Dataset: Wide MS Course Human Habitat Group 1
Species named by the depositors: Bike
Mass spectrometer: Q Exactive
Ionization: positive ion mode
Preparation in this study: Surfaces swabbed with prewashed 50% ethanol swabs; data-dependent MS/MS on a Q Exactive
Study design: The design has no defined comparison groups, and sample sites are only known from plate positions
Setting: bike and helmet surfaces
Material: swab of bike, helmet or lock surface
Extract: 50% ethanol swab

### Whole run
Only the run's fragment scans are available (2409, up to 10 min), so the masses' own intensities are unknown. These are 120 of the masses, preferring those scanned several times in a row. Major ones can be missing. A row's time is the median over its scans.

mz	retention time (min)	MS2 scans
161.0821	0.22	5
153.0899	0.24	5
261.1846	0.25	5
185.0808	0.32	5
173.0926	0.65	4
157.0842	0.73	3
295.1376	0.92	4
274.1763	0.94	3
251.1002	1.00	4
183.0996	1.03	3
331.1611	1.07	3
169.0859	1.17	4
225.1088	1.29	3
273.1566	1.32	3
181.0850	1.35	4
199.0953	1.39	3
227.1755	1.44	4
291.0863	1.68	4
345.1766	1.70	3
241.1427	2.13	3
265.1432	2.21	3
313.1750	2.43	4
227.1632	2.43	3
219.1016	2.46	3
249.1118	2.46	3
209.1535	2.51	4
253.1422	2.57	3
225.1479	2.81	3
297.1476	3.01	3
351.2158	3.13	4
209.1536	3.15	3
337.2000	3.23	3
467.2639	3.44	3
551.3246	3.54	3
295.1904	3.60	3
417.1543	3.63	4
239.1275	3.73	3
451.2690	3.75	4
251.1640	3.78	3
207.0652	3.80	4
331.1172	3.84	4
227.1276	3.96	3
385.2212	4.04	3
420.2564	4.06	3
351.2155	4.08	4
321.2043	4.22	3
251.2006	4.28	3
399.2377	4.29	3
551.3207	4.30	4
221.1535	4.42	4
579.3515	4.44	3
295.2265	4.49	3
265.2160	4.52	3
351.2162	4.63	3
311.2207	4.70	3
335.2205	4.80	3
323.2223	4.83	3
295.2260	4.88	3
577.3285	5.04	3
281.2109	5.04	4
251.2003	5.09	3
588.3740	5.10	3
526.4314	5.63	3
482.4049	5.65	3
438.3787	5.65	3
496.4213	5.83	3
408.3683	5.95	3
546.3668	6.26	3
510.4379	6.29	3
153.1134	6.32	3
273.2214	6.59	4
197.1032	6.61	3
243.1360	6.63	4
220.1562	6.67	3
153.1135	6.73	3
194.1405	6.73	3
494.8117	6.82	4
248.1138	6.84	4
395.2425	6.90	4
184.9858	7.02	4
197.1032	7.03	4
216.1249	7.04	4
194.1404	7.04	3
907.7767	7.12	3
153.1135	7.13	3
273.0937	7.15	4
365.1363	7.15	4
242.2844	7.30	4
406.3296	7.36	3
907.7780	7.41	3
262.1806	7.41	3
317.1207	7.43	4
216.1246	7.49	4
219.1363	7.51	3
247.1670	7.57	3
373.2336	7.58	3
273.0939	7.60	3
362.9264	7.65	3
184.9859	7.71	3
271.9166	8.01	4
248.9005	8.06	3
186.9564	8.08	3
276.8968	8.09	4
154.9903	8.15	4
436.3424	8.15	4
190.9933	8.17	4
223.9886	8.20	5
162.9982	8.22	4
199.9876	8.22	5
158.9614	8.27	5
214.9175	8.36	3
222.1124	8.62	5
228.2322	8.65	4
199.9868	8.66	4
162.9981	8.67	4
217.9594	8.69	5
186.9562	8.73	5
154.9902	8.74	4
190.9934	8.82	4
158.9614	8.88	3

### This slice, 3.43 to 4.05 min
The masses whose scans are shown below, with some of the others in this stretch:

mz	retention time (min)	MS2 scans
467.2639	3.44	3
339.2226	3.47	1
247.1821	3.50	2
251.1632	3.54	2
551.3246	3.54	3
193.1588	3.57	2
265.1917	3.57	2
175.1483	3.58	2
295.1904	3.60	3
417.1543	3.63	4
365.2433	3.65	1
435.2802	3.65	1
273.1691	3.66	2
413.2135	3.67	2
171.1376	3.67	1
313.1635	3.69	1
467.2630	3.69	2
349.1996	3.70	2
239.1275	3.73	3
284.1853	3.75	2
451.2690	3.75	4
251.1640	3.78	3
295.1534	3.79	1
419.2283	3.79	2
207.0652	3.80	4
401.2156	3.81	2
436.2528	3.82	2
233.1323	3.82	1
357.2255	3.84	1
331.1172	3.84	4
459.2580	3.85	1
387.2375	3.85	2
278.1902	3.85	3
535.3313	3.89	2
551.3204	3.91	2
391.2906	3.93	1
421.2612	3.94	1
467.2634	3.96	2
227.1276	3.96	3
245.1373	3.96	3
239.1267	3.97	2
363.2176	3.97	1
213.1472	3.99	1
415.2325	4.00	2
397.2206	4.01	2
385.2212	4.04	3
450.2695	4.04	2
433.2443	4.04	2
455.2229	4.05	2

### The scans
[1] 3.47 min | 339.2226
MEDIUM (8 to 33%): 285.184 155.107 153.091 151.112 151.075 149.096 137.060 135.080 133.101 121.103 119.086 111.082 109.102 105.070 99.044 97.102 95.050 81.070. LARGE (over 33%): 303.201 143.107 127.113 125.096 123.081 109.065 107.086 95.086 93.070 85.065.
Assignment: By mass alone: 135.080 C9H11O+, 133.101 C10H13+, 119.086 C9H11+, 109.102 C8H13+, 109.065 C7H9O+, 107.086 C8H11+, 105.070 C8H9+, 99.044 C5H7O2+, 97.102 C7H13+, 95.086 C7H11+, 95.050 C6H7O+, 93.070 C7H9+, 85.065 C5H9O+, 81.070 C6H9+. Ranked ion formulas (unconfirmed): C13H31N4O6+ 0.37; C15H36N2O2PS+ 0.09. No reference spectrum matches.

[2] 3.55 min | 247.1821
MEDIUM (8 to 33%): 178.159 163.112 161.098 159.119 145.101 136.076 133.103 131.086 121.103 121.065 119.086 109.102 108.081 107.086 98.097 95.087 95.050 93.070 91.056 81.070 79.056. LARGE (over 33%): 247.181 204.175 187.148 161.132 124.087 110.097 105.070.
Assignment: By mass alone: 163.112 C11H15O+, 161.132 C12H17+, 145.101 C11H13+, 136.076 C8H10NO+, 131.086 C10H11+, 121.065 C8H9O+, 119.086 C9H11+, 110.097 C7H12N+, 109.102 C8H13+, 108.081 C7H10N+, 107.086 C8H11+, 105.070 C8H9+, 98.097 C6H12N+, 95.050 C6H7O+, 93.070 C7H9+, 81.070 C6H9+. Commonly read as 136.076 (tyrosine immonium), though other structures fit. No formula scored well. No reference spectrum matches.

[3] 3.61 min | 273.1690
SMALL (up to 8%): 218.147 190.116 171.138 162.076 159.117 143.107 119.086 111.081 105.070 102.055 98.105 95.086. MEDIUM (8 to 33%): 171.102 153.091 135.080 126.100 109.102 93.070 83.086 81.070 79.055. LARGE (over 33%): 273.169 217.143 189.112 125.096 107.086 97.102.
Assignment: Likely formula C14H24O5 ([M+H]+, ion C14H25O5+). Confidence 0.85.
Peak assignments: 79.055: C6H7+ (loss of C8H18O5) | 81.070: C6H9+ (loss of C8H16O5) | 83.086: C6H11+ (loss of C8H14O5) | 93.070: C7H9+ (loss of C7H16O5) | 95.086: C7H11+ (loss of C7H14O5) | 97.102: C7H13+ (loss of C7H12O5) | 105.070: C8H9+ | 107.086: C8H11+ (loss of C6H14O5) | 109.102: C8H13+ (loss of C6H12O5) | 111.081: C7H11O+ (loss of C7H14O4) | 119.086: C9H11+ | 135.080: C9H11O+ | 143.107: C8H15O2+ (loss of C6H10O3) | 153.091: C9H13O2+ (loss of C5H12O3) | 159.117: C12H15+ | 171.102: C9H15O3+ (loss of C5H10O2) | 171.138: C10H19O2+ (loss of C4H6O3) | 189.112: C9H17O4+ (loss of C5H8O) | 217.143: C11H21O4+ (loss of C3H4O) | 273.169: C14H25O5+ precursor

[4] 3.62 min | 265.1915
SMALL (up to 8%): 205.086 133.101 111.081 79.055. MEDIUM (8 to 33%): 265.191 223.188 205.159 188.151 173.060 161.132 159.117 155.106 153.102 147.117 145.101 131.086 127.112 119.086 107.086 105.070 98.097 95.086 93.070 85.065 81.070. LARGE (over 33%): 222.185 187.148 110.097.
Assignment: Precursor loses HNCO to 222.185. Ranked ion formulas (unconfirmed): C15H25N2O2+ 0.79. If C15H25N2O2+: assigned product ions: 222.185 C14H24NO+, 205.159 C14H21O+, 187.148 C14H19+, 161.132 C12H17+, 159.117 C12H15+, 155.106 C9H15O2+, 153.102 C8H13N2O+, 147.117 C11H15+, 145.101 C11H13+, 133.101 C10H13+, 131.086 C10H11+, 127.112 C8H15O+, 119.086 C9H11+, 111.081 C7H11O+, 110.097 C7H12N+, 107.086 C8H11+, 105.070 C8H9+, 98.097 C6H12N+, 95.086 C7H11+, 93.070 C7H9+, 85.065 C5H9O+, 81.070 C6H9+, 79.055 C6H7+. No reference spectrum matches.

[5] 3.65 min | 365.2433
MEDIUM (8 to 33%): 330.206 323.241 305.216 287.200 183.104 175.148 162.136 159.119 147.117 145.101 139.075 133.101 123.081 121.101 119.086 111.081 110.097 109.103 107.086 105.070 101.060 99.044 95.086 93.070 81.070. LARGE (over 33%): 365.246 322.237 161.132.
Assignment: C20H33N2O4+ fits the precursor's mass; [M+H]+ of C20H32N2O4. Structure not assigned.
Peak assignments: 81.070: C6H9+ | 93.070: C7H9+ | 95.086: C7H11+ | 99.044: C5H7O2+ | 101.060: C5H9O2+ | 105.070: C8H9+ | 107.086: C8H11+ | 110.097: C7H12N+ | 111.081: C7H11O+ | 119.086: C9H11+ | 133.101: C10H13+ | 139.075: C8H11O2+ | 145.101: C11H13+ | 147.117: C11H15+ | 161.132: C12H17+ | 175.148: C13H19+ (loss of C7H14N2O4) | 183.104: C13H13N+• | 287.200: C19H27O2+ (loss of CH6N2O2) | 322.237: C19H32NO3+ (loss of HNCO) | 330.206: C20H28NO3+ (loss of H2O + NH3) | 365.246: C20H33N2O4+ precursor

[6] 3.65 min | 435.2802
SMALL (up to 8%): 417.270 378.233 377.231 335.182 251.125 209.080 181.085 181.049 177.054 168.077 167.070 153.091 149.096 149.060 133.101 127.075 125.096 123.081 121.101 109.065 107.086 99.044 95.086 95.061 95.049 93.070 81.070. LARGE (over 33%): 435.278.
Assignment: Precursor loses H2O to 417.270. By mass alone: 168.077 C7H10N3O2+, 153.091 C9H13O2+, 149.096 C10H13O+, 133.101 C10H13+, 127.075 C7H11O2+, 109.065 C7H9O+, 107.086 C8H11+, 99.044 C5H7O2+, 95.086 C7H11+, 95.061 C5H7N2+, 95.049 C6H7O+, 93.070 C7H9+, 81.070 C6H9+. No formula scored well. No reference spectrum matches.

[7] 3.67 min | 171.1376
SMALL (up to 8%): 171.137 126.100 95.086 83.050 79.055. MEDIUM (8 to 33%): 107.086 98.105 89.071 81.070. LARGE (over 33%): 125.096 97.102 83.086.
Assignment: A weak lead: FA 8:1 ethyl ester, C10H18O2, [M+H]+. Confidence 0.68.
Peak assignments: 79.055: C6H7+ | 81.070: C6H9+ (loss of C4H10O2) | 83.050: C5H7O+ (loss of C5H12O) | 83.086: C6H11+ (loss of C4H8O2) | 95.086: C7H11+ (loss of C3H8O2) | 97.102: C7H13+ (loss of C3H6O2) | 107.086: C8H11+ | 171.137: C10H19O2+ precursor

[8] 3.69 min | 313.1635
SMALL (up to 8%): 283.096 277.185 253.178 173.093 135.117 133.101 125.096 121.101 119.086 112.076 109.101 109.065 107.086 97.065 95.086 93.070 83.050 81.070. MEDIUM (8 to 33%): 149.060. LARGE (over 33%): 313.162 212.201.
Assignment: By mass alone: 109.101 C8H13+, 109.065 C7H9O+, 107.086 C8H11+, 97.065 C6H9O+, 95.086 C7H11+, 93.070 C7H9+, 81.070 C6H9+. No formula scored well. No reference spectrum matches.

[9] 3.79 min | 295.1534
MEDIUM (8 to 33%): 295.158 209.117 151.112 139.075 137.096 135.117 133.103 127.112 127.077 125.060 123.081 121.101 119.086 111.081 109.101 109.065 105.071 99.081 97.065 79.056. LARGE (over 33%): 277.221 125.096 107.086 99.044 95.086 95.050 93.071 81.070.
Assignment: Ion formula probably C16H23O5+. This ion alone may not settle the call. Confidence 0.61.
Peak assignments: 81.070: C6H9+ | 95.050: C6H7O+ | 95.086: C7H11+ | 97.065: C6H9O+ (loss of C10H14O4) | 99.044: C5H7O2+ (loss of C11H16O3) | 99.081: C6H11O+ (loss of C10H12O4) | 107.086: C8H11+ (loss of C8H12O5) | 109.065: C7H9O+ (loss of C9H14O4) | 109.101: C8H13+ (loss of C8H10O5) | 111.081: C7H11O+ (loss of C9H12O4) | 119.086: C9H11+ (loss of C7H12O5) | 125.060: C7H9O2+ (loss of C9H14O3) | 127.112: C8H15O+ (loss of C8H8O4) | 135.117: C10H15+ (loss of C6H8O5) | 137.096: C9H13O+ (loss of C7H10O4) | 139.075: C8H11O2+ (loss of C8H12O3) | 151.112: C10H15O+ (loss of C6H8O4) | 209.117: C12H17O3+ (loss of C4H6O2) | 295.158: C16H23O5+ precursor

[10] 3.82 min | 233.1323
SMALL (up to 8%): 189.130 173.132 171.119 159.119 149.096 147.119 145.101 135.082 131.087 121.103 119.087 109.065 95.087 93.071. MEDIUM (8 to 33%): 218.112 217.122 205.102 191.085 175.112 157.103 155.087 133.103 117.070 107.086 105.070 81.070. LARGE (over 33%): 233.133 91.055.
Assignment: Composition C18H17+; not identified further.

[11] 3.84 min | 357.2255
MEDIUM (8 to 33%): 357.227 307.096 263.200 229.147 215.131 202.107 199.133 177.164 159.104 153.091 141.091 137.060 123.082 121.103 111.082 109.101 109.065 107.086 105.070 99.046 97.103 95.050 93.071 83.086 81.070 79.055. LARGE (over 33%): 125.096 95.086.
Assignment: Likely formula C19H32O6 ([M+H]+, ion C19H33O6+). Confidence 0.82.
Peak assignments: 79.055: C6H7+ | 81.070: C6H9+ | 83.086: C6H11+ | 95.050: C6H7O+ | 95.086: C7H11+ | 105.070: C8H9+ | 107.086: C8H11+ | 109.065: C7H9O+ | 109.101: C8H13+ | 137.060: C8H9O2+ | 141.091: C8H13O2+ | 153.091: C9H13O2+ | 177.164: C13H21+ (loss of C6H12O6) | 199.133: C11H19O3+ (loss of C8H14O3) | 263.200: C17H27O2+ (loss of C2H6O4) | 357.227: C19H33O6+ precursor

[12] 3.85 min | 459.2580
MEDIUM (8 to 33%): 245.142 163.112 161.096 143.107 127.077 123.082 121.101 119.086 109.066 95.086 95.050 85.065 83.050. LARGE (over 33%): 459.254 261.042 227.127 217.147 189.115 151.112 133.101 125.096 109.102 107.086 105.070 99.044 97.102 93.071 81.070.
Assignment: By mass alone: 163.112 C11H15O+, 151.112 C10H15O+, 143.107 C8H15O2+, 133.101 C10H13+, 119.086 C9H11+, 109.102 C8H13+, 107.086 C8H11+, 105.070 C8H9+, 99.044 C5H7O2+, 97.102 C7H13+, 95.086 C7H11+, 95.050 C6H7O+, 85.065 C5H9O+, 83.050 C5H7O+, 81.070 C6H9+. No formula scored well. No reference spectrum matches. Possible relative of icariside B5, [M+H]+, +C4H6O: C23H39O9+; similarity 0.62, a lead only.

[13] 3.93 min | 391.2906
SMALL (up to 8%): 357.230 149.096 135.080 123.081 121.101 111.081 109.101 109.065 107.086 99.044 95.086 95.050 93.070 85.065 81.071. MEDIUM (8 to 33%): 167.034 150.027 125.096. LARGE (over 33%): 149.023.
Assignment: By mass alone: 109.101 C8H13+, 109.065 C7H9O+, 107.086 C8H11+, 99.044 C5H7O2+, 95.086 C7H11+, 93.070 C7H9+. No formula scored well. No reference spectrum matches.

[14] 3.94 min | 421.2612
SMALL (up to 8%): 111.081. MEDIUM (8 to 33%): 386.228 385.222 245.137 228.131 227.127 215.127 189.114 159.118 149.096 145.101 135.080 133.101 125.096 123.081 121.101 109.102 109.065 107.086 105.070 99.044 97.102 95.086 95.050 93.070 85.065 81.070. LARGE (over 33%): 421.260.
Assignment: By mass alone: 149.096 C10H13O+, 145.101 C11H13+, 135.080 C9H11O+, 133.101 C10H13+, 111.081 C7H11O+, 109.102 C8H13+, 109.065 C7H9O+, 107.086 C8H11+, 105.070 C8H9+, 99.044 C5H7O2+, 97.102 C7H13+, 95.086 C7H11+, 95.050 C6H7O+, 93.070 C7H9+, 85.065 C5H9O+, 81.070 C6H9+. No formula scored well. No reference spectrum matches.

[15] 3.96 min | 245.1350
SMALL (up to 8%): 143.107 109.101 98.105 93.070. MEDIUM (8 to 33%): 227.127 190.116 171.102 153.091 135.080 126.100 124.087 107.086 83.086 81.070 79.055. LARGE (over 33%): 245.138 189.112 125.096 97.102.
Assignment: By mass alone: 171.102 C9H15O3+, 109.101 C8H13+, 107.086 C8H11+, 93.070 C7H9+, 83.086 C6H11+, 81.070 C6H9+, 79.055 C6H7+. Ranked ion formulas (unconfirmed): C10H22NaO5+ 0.12. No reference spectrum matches.

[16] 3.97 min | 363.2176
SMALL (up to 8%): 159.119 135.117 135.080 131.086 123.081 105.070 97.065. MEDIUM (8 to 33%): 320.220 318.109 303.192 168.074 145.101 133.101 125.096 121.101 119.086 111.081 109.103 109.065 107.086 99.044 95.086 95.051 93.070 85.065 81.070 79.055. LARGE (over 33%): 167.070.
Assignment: By mass alone: 145.101 C11H13+, 135.117 C10H15+, 135.080 C9H11O+, 133.101 C10H13+, 131.086 C10H11+, 119.086 C9H11+, 111.081 C7H11O+, 109.065 C7H9O+, 107.086 C8H11+, 105.070 C8H9+, 99.044 C5H7O2+, 97.065 C6H9O+, 95.086 C7H11+, 93.070 C7H9+, 85.065 C5H9O+, 81.070 C6H9+, 79.055 C6H7+. Ranked ion formulas (unconfirmed): C21H31O5+ 0.13. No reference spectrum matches.

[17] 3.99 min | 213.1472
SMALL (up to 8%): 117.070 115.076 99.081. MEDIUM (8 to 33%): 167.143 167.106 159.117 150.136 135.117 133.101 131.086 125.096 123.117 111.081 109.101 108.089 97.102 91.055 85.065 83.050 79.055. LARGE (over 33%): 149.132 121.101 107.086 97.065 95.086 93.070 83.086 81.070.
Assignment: [M+H-H2O]+ of C12H22O4; a weak lead is Dodecanedioic acid, O=C(O)CCCCCCCCCCC(=O)O or something close to it. Confidence 0.69.
Peak assignments: 79.055: C6H7+ (loss of C6H14O3) | 81.070: C6H9+ (loss of C6H12O3) | 83.050: C5H7O+ (loss of C7H14O2) | 83.086: C6H11+ (loss of C6H10O3) | 85.065: C5H9O+ (loss of C7H12O2) | 91.055: C7H7+ | 93.070: C7H9+ (loss of C5H12O3) | 95.086: C7H11+ (loss of C5H10O3) | 97.065: C6H9O+ (loss of C6H12O2) | 97.102: C7H13+ (loss of C5H8O3) | 99.081: C6H11O+ (loss of C6H10O2) | 107.086: C8H11+ (loss of C4H10O3) | 109.101: C8H13+ (loss of C4H8O3) | 111.081: C7H11O+ (loss of C5H10O2) | 115.076: C6H11O2+ (loss of C6H10O) | 117.070: C9H9+ | 123.117: C9H15+ (loss of C3H6O3) | 131.086: C10H11+ | 133.101: C10H13+ | 135.117: C10H15+ (loss of C2H6O3) | 149.132: C11H17+ (loss of CH2O2 + H2O) | 159.117: C12H15+ (loss of 3 H2O) | 167.106: C10H15O2+ (loss of C2H6O) | 167.143: C11H19O+ (loss of CH2O2)

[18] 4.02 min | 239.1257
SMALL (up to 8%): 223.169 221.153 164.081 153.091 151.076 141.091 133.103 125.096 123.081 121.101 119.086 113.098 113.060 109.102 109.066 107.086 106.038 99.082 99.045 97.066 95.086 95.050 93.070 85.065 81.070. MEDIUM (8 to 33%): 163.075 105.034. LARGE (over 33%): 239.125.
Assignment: Likely formula C11H20O4 ([M+Na]+, ion C11H20NaO4+). This ion alone may not settle the call. Confidence 0.92.
Peak assignments: 81.070: C6H9+ (loss of C5H11NaO4) | 85.065: C5H9O+ (loss of C6H11NaO3) | 93.070: C7H9+ | 95.050: C6H7O+ | 95.086: C7H11+ (loss of C4H9NaO4) | 99.045: C5H7O2+ (loss of C6H13NaO2) | 105.034: C7H5O+ | 107.086: C8H11+ | 109.102: C8H13+ (loss of C3H7NaO4) | 113.060: C6H9O2+ (loss of C5H11NaO2) | 119.086: C9H11+ | 141.091: C8H13O2+ (loss of C3H7NaO2) | 151.076: C9H11O2+ | 153.091: C9H13O2+ | 239.125: C11H20NaO4+ precursor

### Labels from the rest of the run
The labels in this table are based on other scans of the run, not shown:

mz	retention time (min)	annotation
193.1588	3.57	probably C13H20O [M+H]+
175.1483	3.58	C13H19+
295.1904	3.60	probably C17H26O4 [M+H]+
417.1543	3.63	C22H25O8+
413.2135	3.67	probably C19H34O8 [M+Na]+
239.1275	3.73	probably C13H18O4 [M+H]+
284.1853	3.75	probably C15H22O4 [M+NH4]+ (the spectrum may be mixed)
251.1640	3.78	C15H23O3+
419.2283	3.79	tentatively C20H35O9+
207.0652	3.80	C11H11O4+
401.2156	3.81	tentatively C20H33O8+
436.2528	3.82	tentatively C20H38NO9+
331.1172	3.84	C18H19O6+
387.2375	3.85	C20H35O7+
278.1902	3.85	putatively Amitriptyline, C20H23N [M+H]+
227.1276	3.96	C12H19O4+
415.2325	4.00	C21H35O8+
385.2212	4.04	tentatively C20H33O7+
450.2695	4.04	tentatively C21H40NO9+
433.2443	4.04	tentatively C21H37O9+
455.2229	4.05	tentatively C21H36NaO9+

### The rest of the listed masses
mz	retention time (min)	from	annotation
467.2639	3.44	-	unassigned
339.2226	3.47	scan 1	unassigned
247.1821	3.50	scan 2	unassigned
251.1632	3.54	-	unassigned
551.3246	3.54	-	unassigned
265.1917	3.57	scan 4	unassigned
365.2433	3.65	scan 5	probably C20H32N2O4 [M+H]+
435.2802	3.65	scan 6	unassigned
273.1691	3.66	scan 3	probably C14H24O5 [M+H]+
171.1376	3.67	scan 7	tentatively FA 8:1 ethyl ester, C10H18O2 [M+H]+
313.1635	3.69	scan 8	unassigned
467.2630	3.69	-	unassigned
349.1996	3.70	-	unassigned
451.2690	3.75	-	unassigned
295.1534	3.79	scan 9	tentatively C16H23O5+
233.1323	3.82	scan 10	probably C18H17+
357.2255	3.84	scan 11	probably C19H32O6 [M+H]+
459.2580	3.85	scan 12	unassigned
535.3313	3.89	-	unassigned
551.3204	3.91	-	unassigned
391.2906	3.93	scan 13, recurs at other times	unassigned (perhaps background, or a peak's tail)
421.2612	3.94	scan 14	unassigned
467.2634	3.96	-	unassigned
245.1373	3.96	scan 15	unassigned
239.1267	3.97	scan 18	probably C11H20O4 [M+Na]+
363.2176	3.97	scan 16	unassigned
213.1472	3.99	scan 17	tentatively Dodecanedioic acid or an isomer, C12H22O4 [M+H-H2O]+
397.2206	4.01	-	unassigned